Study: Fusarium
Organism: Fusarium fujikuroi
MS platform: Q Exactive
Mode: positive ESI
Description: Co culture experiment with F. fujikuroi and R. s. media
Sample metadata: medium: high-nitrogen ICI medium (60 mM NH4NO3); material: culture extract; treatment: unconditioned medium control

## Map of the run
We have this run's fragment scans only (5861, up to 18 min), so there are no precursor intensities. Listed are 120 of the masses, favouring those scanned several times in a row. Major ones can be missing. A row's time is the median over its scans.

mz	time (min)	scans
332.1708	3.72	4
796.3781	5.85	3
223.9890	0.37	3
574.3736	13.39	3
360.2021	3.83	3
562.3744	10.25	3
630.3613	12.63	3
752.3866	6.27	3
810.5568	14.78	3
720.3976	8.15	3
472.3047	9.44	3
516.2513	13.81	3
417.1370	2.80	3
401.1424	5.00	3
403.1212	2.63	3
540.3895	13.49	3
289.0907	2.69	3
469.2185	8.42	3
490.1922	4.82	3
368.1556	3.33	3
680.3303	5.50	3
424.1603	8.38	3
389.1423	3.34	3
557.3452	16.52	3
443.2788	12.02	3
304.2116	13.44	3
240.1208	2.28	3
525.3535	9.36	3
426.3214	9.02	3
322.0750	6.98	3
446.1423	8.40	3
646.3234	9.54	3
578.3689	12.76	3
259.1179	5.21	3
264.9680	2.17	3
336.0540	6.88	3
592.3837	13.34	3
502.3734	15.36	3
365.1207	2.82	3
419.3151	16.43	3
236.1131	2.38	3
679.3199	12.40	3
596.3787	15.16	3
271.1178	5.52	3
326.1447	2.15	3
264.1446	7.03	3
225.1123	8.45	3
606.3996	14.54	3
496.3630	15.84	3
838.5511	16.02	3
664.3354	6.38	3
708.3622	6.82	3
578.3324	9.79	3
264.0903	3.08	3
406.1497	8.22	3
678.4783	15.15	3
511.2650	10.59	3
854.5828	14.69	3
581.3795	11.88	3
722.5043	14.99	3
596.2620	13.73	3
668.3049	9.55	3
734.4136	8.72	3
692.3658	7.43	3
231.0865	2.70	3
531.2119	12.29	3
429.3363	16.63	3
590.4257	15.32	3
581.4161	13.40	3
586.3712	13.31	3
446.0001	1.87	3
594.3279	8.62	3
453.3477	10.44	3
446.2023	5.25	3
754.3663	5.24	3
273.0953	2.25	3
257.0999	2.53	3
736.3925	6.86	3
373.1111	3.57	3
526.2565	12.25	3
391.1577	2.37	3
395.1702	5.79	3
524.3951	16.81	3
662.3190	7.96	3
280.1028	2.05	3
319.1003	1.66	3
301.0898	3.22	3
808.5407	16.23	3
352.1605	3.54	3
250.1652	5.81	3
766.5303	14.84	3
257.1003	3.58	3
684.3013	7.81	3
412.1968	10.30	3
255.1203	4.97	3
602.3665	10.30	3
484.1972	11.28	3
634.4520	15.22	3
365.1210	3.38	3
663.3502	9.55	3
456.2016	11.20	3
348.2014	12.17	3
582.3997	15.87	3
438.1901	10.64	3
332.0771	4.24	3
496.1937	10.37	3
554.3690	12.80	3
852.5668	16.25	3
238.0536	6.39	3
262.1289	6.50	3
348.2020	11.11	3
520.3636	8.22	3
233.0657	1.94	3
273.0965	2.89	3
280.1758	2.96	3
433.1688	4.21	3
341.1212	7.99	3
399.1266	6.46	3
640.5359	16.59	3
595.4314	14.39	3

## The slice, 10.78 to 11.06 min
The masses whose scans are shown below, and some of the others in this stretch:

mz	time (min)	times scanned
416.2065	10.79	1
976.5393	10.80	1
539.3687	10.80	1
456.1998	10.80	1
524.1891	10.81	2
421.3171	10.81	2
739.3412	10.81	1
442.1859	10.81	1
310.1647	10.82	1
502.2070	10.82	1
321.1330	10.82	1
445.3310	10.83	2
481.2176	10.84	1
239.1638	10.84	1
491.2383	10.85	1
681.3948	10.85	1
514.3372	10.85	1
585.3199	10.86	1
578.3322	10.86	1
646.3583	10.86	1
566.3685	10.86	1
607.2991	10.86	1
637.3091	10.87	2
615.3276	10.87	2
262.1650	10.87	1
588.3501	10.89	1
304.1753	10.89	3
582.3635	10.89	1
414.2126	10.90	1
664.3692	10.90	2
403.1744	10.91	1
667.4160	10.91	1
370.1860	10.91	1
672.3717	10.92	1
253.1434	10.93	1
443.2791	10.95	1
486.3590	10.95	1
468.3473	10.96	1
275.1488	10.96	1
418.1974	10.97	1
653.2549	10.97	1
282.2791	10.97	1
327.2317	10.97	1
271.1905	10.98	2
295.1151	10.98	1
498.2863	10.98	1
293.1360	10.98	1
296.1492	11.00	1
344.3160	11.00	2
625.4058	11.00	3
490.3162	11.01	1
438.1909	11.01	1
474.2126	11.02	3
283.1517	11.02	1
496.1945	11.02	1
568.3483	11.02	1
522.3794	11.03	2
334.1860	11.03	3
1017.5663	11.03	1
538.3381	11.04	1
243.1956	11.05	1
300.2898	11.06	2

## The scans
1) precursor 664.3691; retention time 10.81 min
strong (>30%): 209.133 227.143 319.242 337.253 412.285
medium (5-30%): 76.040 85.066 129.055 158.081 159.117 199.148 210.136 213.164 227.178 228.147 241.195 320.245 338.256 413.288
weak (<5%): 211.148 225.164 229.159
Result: Low-mass fragments fit 159.117 C12H15+, 129.055 C6H9O3+, 85.066 C5H9O+, 76.040 C2H6NO2+.

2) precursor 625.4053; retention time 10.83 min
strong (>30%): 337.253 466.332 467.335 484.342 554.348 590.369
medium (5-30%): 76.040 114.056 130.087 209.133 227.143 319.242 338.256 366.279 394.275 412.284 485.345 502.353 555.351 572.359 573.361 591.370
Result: Likely formula C33H53NO9 ([M+NH4]+, ion C33H57N2O9+).
Peak formulas, by exact mass:
  590.369 C33H52NO8+ (loss of H2O + NH3)
  572.359 C33H50NO7+ (loss of 2 H2O + NH3)
  554.348 C33H48NO6+
  502.353 C30H48NO5+
  484.342 C30H46NO4+
  466.332 C30H44NO3+
  412.284 C23H40O6+•
  337.253 C24H33O+
  319.242 C24H31+
  227.143 C16H19O+
  209.133 C16H17+
  130.087 C6H12NO2+
  114.056 C5H8NO2+
  76.040 C2H6NO2+

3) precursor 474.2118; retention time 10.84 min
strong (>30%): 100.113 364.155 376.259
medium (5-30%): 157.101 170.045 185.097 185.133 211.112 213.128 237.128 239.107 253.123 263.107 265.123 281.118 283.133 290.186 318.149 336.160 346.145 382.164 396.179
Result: Tentative composition C25H32NO8+.
Peak formulas, by exact mass:
  396.179 C20H28O8+•
  382.164 C22H24NO5+ (loss of C3H8O3)
  364.155 C22H22NO4+
  346.145 C22H20NO3+
  336.160 C21H22NO3+
  283.133 C18H19O3+
  281.118 C18H17O3+
  265.123 C18H17O2+
  263.107 C18H15O2+
  253.123 C17H17O2+
  239.107 C16H15O2+
  237.128 C17H17O+
  213.128 C15H17O+
  211.112 C15H15O+
  185.133 C14H17+
  185.097 C13H13O+
  170.045 C7H8NO4+
  157.101 C12H13+
  100.113 C6H14N+

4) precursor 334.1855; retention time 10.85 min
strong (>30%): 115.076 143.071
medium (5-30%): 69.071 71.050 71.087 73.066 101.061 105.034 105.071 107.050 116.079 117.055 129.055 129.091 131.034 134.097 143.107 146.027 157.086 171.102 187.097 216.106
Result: Likely formula C15H24O7 ([M+NH4]+, ion C15H28NO7+).
Peak formulas, by exact mass:
  187.097 C9H15O4+
  171.102 C9H15O3+
  157.086 C8H13O3+
  143.107 C8H15O2+
  131.034 C5H7O4+
  129.091 C7H13O2+
  129.055 C6H9O3+
  117.055 C5H9O3+
  115.076 C6H11O2+
  107.050 C7H7O+
  105.071 C8H9+
  105.034 C7H5O+
  101.061 C5H9O2+
  73.066 C4H9O+
  71.087 C5H11+
  71.050 C4H7O+
  69.071 C5H9+

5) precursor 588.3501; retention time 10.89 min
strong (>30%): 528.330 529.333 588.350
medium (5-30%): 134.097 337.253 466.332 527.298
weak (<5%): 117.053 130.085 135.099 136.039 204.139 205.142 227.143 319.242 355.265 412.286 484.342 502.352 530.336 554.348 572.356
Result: Likely formula C31H51NO8 ([M+Na]+, ion C31H51NNaO8+).
Peak formulas, by exact mass:
  588.350 C31H51NNaO8+ precursor
  528.330 C29H47NNaO6+ (loss of C2H4O2)
  527.298 C29H44NaO7+ (loss of C2H7NO)
  502.352 C28H49NNaO5+ (loss of C3H2O3)
  319.242 C24H31+
  134.097 C9H12N+

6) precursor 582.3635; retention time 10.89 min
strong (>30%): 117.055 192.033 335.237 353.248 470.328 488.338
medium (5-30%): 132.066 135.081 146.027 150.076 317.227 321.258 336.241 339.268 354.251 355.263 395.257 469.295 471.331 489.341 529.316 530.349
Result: Tentative composition C31H52NO9+.
Peak formulas, by exact mass:
  529.316 C31H45O7+ (loss of 2 H2O + NH3)
  488.338 C29H46NO5+ (loss of C2H6O4)
  470.328 C29H44NO4+
  469.295 C29H41O5+
  355.263 C24H35O2+
  339.268 C24H35O+
  317.227 C24H29+
  150.076 C5H12NO4+
  135.081 C9H11O+
  117.055 C5H9O3+

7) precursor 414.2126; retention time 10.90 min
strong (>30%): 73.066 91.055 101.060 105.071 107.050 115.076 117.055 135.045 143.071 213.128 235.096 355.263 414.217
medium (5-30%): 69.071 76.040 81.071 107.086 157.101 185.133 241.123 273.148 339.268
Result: Low-mass fragments fit 157.101 C12H13+, 117.055 C5H9O3+, 115.076 C6H11O2+, 107.086 C8H11+, 107.050 C7H7O+, 105.071 C8H9+, 101.060 C5H9O2+, 91.055 C7H7+, 81.071 C6H9+, 76.040 C2H6NO2+. Often a marker: 91.055 (benzyl or tropylium); isomers are possible. Candidate ion formulas, none certain: C20H32NO8+ 0.45.

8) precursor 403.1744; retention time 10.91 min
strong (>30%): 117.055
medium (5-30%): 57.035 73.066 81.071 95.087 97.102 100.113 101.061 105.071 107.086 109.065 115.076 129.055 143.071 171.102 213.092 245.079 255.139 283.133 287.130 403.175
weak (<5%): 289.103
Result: Candidate ion formulas, none certain: C22H27O7+ 0.80. If right, neutral C22H26O7, [M+H]+. If C22H27O7+: assigned ions: 287.130 C17H19O4+, 283.133 C18H19O3+, 255.139 C17H19O2+, 213.092 C14H13O2+, 171.102 C9H15O3+, 129.055 C6H9O3+, 117.055 C5H9O3+, 115.076 C6H11O2+, 109.065 C7H9O+, 107.086 C8H11+, 105.071 C8H9+, 101.061 C5H9O2+, 97.102 C7H13+, 95.087 C7H11+, 81.071 C6H9+, 73.066 C4H9O+, 57.035 C3H5O+.

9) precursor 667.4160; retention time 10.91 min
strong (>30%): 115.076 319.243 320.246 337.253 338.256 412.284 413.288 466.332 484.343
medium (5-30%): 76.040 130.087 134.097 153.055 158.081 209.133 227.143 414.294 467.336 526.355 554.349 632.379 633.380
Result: Likely formula C35H55NO10 ([M+NH4]+, ion C35H59N2O10+).
Peak formulas, by exact mass:
  632.379 C35H54NO9+ (loss of H2O + NH3)
  554.349 C33H48NO6+
  526.355 C32H48NO5+
  484.343 C30H46NO4+
  466.332 C27H46O6+•
  413.288 C18H41N2O8+
  412.284 C26H38NO3+
  338.256 C16H36NO6+
  337.253 C24H33O+
  320.246 C19H32N2O2+•
  319.243 C24H31+
  227.143 C16H19O+
  209.133 C16H17+
  158.081 C7H12NO3+
  153.055 C8H9O3+
  134.097 C9H12N+
  130.087 C6H12NO2+
  115.076 C6H11O2+
  76.040 C2H6NO2+

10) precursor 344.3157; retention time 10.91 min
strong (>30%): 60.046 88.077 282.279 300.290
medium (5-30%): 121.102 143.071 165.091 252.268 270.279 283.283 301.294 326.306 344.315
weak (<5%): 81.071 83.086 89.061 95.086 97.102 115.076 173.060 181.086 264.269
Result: Composition C20H42NO3+; not identified further.
Peak formulas, by exact mass:
  344.315 C20H42NO3+ precursor
  326.306 C20H40NO2+ (loss of H2O)
  300.290 C18H38NO2+ (loss of C2H4O)
  282.279 C18H36NO+ (loss of C2H6O2)
  270.279 C17H36NO+ (loss of C3H6O2)
  252.268 C17H34N+ (loss of C3H8O3)
  121.102 C9H13+
  115.076 C6H11O2+
  95.086 C7H11+
  88.077 C4H10NO+
  60.046 C2H6NO+
Structure candidates for C20H41NO3 [M+H]+, most likely first:
  4-(hydroxymethyl)-2-methyl-6-tetradecyl-1,3-oxazinan-5-ol, CCCCCCCCCCCCCCC1OC(C)NC(CO)C1O 0.39
  not listed 0.61

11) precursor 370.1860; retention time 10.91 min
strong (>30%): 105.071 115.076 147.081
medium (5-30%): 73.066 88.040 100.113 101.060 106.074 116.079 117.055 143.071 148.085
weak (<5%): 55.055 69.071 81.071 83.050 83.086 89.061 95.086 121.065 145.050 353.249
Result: Candidate ion formulas, none certain: C18H28NO7+ 0.66. If C18H28NO7+: fragments: 147.081 C10H11O+, 117.055 C5H9O3+, 115.076 C6H11O2+, 105.071 C8H9+, 101.060 C5H9O2+, 89.061 C4H9O2+, 73.066 C4H9O+.

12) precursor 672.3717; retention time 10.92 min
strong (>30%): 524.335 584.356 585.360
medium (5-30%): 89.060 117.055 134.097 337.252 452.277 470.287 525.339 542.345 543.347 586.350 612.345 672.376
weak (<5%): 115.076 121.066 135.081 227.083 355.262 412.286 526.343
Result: Appears at about the same time as scan 9, and together they fit one molecule, C35H55NO10, as [M+NH4]+ there and [M+Na]+ here. That would make the ion C35H55NNaO10+.
Peak formulas, by exact mass:
  672.376 C35H55NNaO10+ precursor
  584.356 C32H51NNaO7+ (loss of C3H4O3)
  542.345 C30H49NNaO6+
  524.335 C30H47NNaO5+
  470.287 C26H41NNaO5+
  452.277 C26H39NNaO4+
  134.097 C9H12N+
  121.066 C8H9O+
  117.055 C5H9O3+

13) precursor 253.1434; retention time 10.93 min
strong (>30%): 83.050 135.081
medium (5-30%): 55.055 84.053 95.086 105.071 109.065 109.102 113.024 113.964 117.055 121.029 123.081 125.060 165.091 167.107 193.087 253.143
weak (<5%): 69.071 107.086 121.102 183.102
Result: Likely formula C14H20O4 ([M+H]+, ion C14H21O4+).
Peak formulas, by exact mass:
  253.143 C14H21O4+ precursor
  193.087 C11H13O3+ (loss of C3H8O)
  183.102 C10H15O3+ (loss of C4H6O)
  167.107 C10H15O2+ (loss of C4H6O2)
  165.091 C10H13O2+ (loss of C4H8O2)
  135.081 C9H11O+
  125.060 C7H9O2+
  123.081 C8H11O+
  121.102 C9H13+
  121.029 C7H5O2+
  117.055 C5H9O3+
  113.024 C5H5O3+
  109.102 C8H13+
  109.065 C7H9O+
  107.086 C8H11+
  105.071 C8H9+
  95.086 C7H11+
  83.050 C5H7O+
  69.071 C5H9+
  55.055 C4H7+

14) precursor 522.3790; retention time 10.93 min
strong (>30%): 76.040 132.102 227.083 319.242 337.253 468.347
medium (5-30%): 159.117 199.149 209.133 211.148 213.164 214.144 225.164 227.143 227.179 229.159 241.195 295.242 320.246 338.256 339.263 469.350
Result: Composition C30H52NO6+; not identified further.

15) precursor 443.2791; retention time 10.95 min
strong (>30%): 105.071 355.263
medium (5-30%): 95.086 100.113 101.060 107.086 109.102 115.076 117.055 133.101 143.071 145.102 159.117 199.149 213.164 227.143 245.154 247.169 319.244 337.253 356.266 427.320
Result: Tentative composition C27H39O5+.
Peak formulas, by exact mass:
  355.263 C24H35O2+ (loss of C3H4O3)
  337.253 C24H33O+
  319.244 C24H31+
  247.169 C16H23O2+
  245.154 C16H21O2+
  227.143 C16H19O+
  213.164 C16H21+
  199.149 C15H19+
  159.117 C12H15+
  145.102 C11H13+
  133.101 C10H13+
  117.055 C5H9O3+
  115.076 C6H11O2+
  109.102 C8H13+
  107.086 C8H11+
  105.071 C8H9+
  101.060 C5H9O2+
  95.086 C7H11+
Structure candidates for C27H42O7 [M+H-2H2O]+, most likely first:
  CC(=O)C(=O)OC1CCC2(C)C(C1)CC(O)C1C2CC(O)C2(C)C(C(C)CCC(=O)O)CCC12 0.23
  COC(=O)CCC(C)C1CCC2C3C(OC=O)CC4CC(O)CCC4(C)C3CC(OC=O)C12C 0.04
  not listed 0.73

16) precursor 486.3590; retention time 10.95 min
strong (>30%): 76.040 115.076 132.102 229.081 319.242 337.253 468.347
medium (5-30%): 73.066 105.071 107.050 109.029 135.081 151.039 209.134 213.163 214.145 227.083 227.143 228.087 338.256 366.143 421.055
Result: Likely formula C30H51NO6 ([M+H-2H2O]+, ion C30H48NO4+). Likely class: Steroids and steroid derivatives.
Peak formulas, by exact mass:
  468.347 C30H46NO3+ (loss of H2O)
  337.253 C24H33O+
  227.143 C16H19O+
  214.145 C11H20NO3+
  213.163 C16H21+
  209.134 C16H17+
  151.039 C8H7O3+
  135.081 C9H11O+
  132.102 C6H14NO2+
  115.076 C6H11O2+
  109.029 C6H5O2+
  107.050 C7H7O+
  105.071 C8H9+
  76.040 C2H6NO2+
  73.066 C4H9O+

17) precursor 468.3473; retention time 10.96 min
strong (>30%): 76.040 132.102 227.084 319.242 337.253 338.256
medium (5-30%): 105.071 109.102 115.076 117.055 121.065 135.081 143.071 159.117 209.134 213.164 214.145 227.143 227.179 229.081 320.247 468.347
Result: Tentative composition C30H46NO3+. May be an in-source fragment.
Peak formulas, by exact mass:
  468.347 C30H46NO3+ precursor
  337.253 C24H33O+
  319.242 C24H31+
  227.179 C17H23+
  227.143 C16H19O+
  214.145 C11H20NO3+
  213.164 C16H21+
  209.134 C16H17+
  159.117 C12H15+
  135.081 C9H11O+
  132.102 C6H14NO2+
  121.065 C8H9O+
  117.055 C5H9O3+
  115.076 C6H11O2+
  109.102 C8H13+
  105.071 C8H9+
  76.040 C2H6NO2+

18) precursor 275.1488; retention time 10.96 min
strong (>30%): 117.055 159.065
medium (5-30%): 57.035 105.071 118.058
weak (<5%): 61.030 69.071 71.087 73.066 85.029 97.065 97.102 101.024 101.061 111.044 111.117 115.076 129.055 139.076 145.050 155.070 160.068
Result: Likely formula C13H22O6 ([M+H]+, ion C13H23O6+).
Peak formulas, by exact mass:
  159.065 C7H11O4+
  117.055 C5H9O3+
  105.071 C8H9+
  71.087 C5H11+
  57.035 C3H5O+

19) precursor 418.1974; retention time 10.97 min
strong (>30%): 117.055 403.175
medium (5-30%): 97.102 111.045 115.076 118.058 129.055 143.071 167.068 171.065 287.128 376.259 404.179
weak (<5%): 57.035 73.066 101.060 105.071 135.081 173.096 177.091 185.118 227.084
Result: Tentative composition C21H28N3O6+.
Peak formulas, by exact mass:
  403.175 C20H25N3O6+•
  287.128 C17H19O4+
  171.065 C8H11O4+
  135.081 C9H11O+
  129.055 C6H9O3+
  117.055 C5H9O3+
  115.076 C6H11O2+
  111.045 C6H7O2+
  101.060 C5H9O2+
  97.102 C7H13+

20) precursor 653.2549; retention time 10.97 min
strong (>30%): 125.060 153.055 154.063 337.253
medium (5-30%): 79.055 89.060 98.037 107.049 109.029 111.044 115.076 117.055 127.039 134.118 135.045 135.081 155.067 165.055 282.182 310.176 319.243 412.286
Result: Low-mass fragments fit 135.081 C9H11O+, 134.118 C6H16NO2+, 127.039 C6H7O3+, 125.060 C7H9O2+, 117.055 C5H9O3+, 115.076 C6H11O2+, 111.044 C6H7O2+, 109.029 C6H5O2+, 107.049 C7H7O+, 89.060 C4H9O2+, 79.055 C6H7+. Candidate ion formulas, none certain: C30H41N2O14+ 0.13.

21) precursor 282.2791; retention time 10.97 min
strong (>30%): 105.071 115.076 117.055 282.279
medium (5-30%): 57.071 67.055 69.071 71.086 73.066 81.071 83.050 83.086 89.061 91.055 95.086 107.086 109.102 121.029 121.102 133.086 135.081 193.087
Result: Tentative composition C18H36NO+.
Peak formulas, by exact mass:
  282.279 C18H36NO+ precursor
  121.102 C9H13+
  109.102 C8H13+
  107.086 C8H11+
  105.071 C8H9+
  95.086 C7H11+
  91.055 C7H7+
  83.086 C6H11+
  83.050 C5H7O+
  81.071 C6H9+
  73.066 C4H9O+
  71.086 C5H11+
  69.071 C5H9+
  67.055 C5H7+

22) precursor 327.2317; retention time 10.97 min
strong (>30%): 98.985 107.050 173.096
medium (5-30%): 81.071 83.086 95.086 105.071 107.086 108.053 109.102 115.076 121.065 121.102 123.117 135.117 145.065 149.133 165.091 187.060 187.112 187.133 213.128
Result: Likely formula C22H30O2 ([M+H]+, ion C22H31O2+).
Peak formulas, by exact mass:
  213.128 C15H17O+
  187.112 C13H15O+
  173.096 C12H13O+
  165.091 C10H13O2+
  149.133 C11H17+
  145.065 C10H9O+
  135.117 C10H15+
  123.117 C9H15+
  121.102 C9H13+
  121.065 C8H9O+
  115.076 C6H11O2+
  109.102 C8H13+
  107.086 C8H11+
  107.050 C7H7O+
  105.071 C8H9+
  95.086 C7H11+
  83.086 C6H11+
  81.071 C6H9+

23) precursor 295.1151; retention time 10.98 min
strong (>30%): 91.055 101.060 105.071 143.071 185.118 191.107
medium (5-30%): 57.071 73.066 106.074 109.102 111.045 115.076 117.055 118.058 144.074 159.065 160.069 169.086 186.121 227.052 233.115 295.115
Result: Likely formula C13H20O6 ([M+Na]+, ion C13H20NaO6+).
Peak formulas, by exact mass:
  295.115 C13H20NaO6+ precursor
  233.115 C12H18NaO3+ (loss of CH2O3)
  191.107 C12H15O2+
  185.118 C10H17O3+
  169.086 C9H13O3+
  159.065 C7H11O4+
  117.055 C5H9O3+
  115.076 C6H11O2+
  111.045 C6H7O2+
  109.102 C8H13+
  105.071 C8H9+
  101.060 C5H9O2+
  91.055 C7H7+
  73.066 C4H9O+
  57.071 C4H9+

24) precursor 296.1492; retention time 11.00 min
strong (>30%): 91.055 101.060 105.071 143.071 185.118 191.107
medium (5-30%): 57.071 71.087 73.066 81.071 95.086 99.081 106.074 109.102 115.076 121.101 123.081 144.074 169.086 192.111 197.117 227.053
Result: Likely formula C15H18O5 ([M+NH4]+, ion C15H22NO5+).
Peak formulas, by exact mass:
  197.117 C11H17O3+ (loss of C4H5NO2)
  191.107 C12H15O2+
  185.118 C10H17O3+
  169.086 C9H13O3+
  123.081 C8H11O+
  121.101 C9H13+
  115.076 C6H11O2+
  109.102 C8H13+
  105.071 C8H9+
  101.060 C5H9O2+
  99.081 C6H11O+
  95.086 C7H11+
  91.055 C7H7+
  81.071 C6H9+
  73.066 C4H9O+
  71.087 C5H11+
  57.071 C4H9+

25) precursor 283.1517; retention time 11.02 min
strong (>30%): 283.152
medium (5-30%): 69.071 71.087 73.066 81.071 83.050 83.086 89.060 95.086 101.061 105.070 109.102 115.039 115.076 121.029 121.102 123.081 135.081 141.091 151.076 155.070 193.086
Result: Tentative composition C13H24NaO5+. This ion alone may not settle the call.
Peak formulas, by exact mass:
  283.152 C13H24NaO5+ precursor
  155.070 C8H11O3+
  151.076 C9H11O2+
  141.091 C8H13O2+
  135.081 C9H11O+
  123.081 C8H11O+
  121.102 C9H13+
  121.029 C7H5O2+
  115.076 C6H11O2+
  115.039 C5H7O3+
  109.102 C8H13+
  105.070 C8H9+
  101.061 C5H9O2+
  95.086 C7H11+
  89.060 C4H9O2+
  83.086 C6H11+
  83.050 C5H7O+
  81.071 C6H9+
  73.066 C4H9O+
  71.087 C5H11+
  69.071 C5H9+

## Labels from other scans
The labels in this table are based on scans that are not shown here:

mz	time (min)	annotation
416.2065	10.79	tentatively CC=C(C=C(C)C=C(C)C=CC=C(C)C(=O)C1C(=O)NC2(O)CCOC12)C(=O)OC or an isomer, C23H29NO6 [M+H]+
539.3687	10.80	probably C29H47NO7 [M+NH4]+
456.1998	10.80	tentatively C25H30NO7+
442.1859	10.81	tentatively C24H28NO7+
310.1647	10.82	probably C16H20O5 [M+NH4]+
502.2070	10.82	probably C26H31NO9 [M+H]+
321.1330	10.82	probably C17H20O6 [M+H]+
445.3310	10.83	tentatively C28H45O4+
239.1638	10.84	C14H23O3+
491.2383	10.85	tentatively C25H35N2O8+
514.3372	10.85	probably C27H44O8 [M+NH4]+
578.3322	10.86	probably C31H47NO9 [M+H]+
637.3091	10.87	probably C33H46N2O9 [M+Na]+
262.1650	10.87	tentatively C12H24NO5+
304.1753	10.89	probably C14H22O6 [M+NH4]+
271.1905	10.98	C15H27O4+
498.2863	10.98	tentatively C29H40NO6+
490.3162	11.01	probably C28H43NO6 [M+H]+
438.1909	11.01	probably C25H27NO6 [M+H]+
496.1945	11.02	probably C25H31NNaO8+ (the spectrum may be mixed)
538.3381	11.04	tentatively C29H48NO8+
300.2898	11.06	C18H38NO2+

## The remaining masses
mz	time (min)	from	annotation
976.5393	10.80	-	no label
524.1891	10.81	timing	probably [M+Na]+ of the molecule that gives 502.2070 (C26H31NO9)
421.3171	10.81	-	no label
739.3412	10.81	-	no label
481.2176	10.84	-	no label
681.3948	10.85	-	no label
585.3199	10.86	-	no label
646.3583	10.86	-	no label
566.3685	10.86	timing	probably [M+H]+ of the molecule that gives 588.3501 (C31H51NO8)
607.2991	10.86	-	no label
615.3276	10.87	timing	probably [M+H]+ of the molecule that gives 637.3091 (C33H46N2O9)
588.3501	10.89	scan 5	probably C31H51NO8 [M+Na]+
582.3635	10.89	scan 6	tentatively C31H52NO9+
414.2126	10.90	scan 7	no label
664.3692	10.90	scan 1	no label
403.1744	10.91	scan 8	no label
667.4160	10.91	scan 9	probably C35H55NO10 [M+NH4]+
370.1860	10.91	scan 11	no label
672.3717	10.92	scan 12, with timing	probably [M+Na]+ of the molecule that gives 667.4160 (C35H55NO10)
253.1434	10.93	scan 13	probably C14H20O4 [M+H]+
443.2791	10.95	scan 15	tentatively C27H39O5+
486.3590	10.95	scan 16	probably C30H51NO6 [M+H-2H2O]+
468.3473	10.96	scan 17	tentatively C30H46NO3+
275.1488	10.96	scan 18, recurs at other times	probably C13H22O6 [M+H]+ (perhaps background, or a peak's tail)
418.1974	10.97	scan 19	tentatively C21H28N3O6+
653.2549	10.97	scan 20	no label
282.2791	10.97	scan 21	tentatively C18H36NO+
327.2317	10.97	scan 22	probably C22H30O2 [M+H]+
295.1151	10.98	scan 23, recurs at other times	probably C13H20O6 [M+Na]+ (perhaps background, or a peak's tail)
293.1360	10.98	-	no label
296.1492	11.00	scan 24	probably C15H18O5 [M+NH4]+
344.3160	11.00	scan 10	C20H42NO3+
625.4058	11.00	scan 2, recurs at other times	probably C33H53NO9 [M+NH4]+ (perhaps background, or a peak's tail)
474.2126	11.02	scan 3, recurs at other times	tentatively C25H32NO8+ (perhaps background, or a peak's tail)
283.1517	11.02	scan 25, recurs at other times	tentatively C13H24NaO5+ (perhaps background, or a peak's tail)
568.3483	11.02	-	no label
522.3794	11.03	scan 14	probably C30H52NO6+
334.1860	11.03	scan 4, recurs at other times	probably C15H24O7 [M+NH4]+ (perhaps background, or a peak's tail)
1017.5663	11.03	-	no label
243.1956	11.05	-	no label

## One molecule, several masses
- At 10.82 min, 2 masses probably come from one molecule, C26H31NO9: 502.2070 [M+H]+ and 524.1891 [M+Na]+.
- At 10.87 min, 2 masses probably come from one molecule, C33H46N2O9: 637.3091 [M+Na]+ and 615.3276 [M+H]+.
- At 10.89 min, 2 masses probably come from one molecule, C31H51NO8: 588.3501 [M+Na]+ and 566.3685 [M+H]+.
- At 10.91 min, 2 masses probably come from one molecule, C35H55NO10: 667.4160 [M+NH4]+ and 672.3717 [M+Na]+.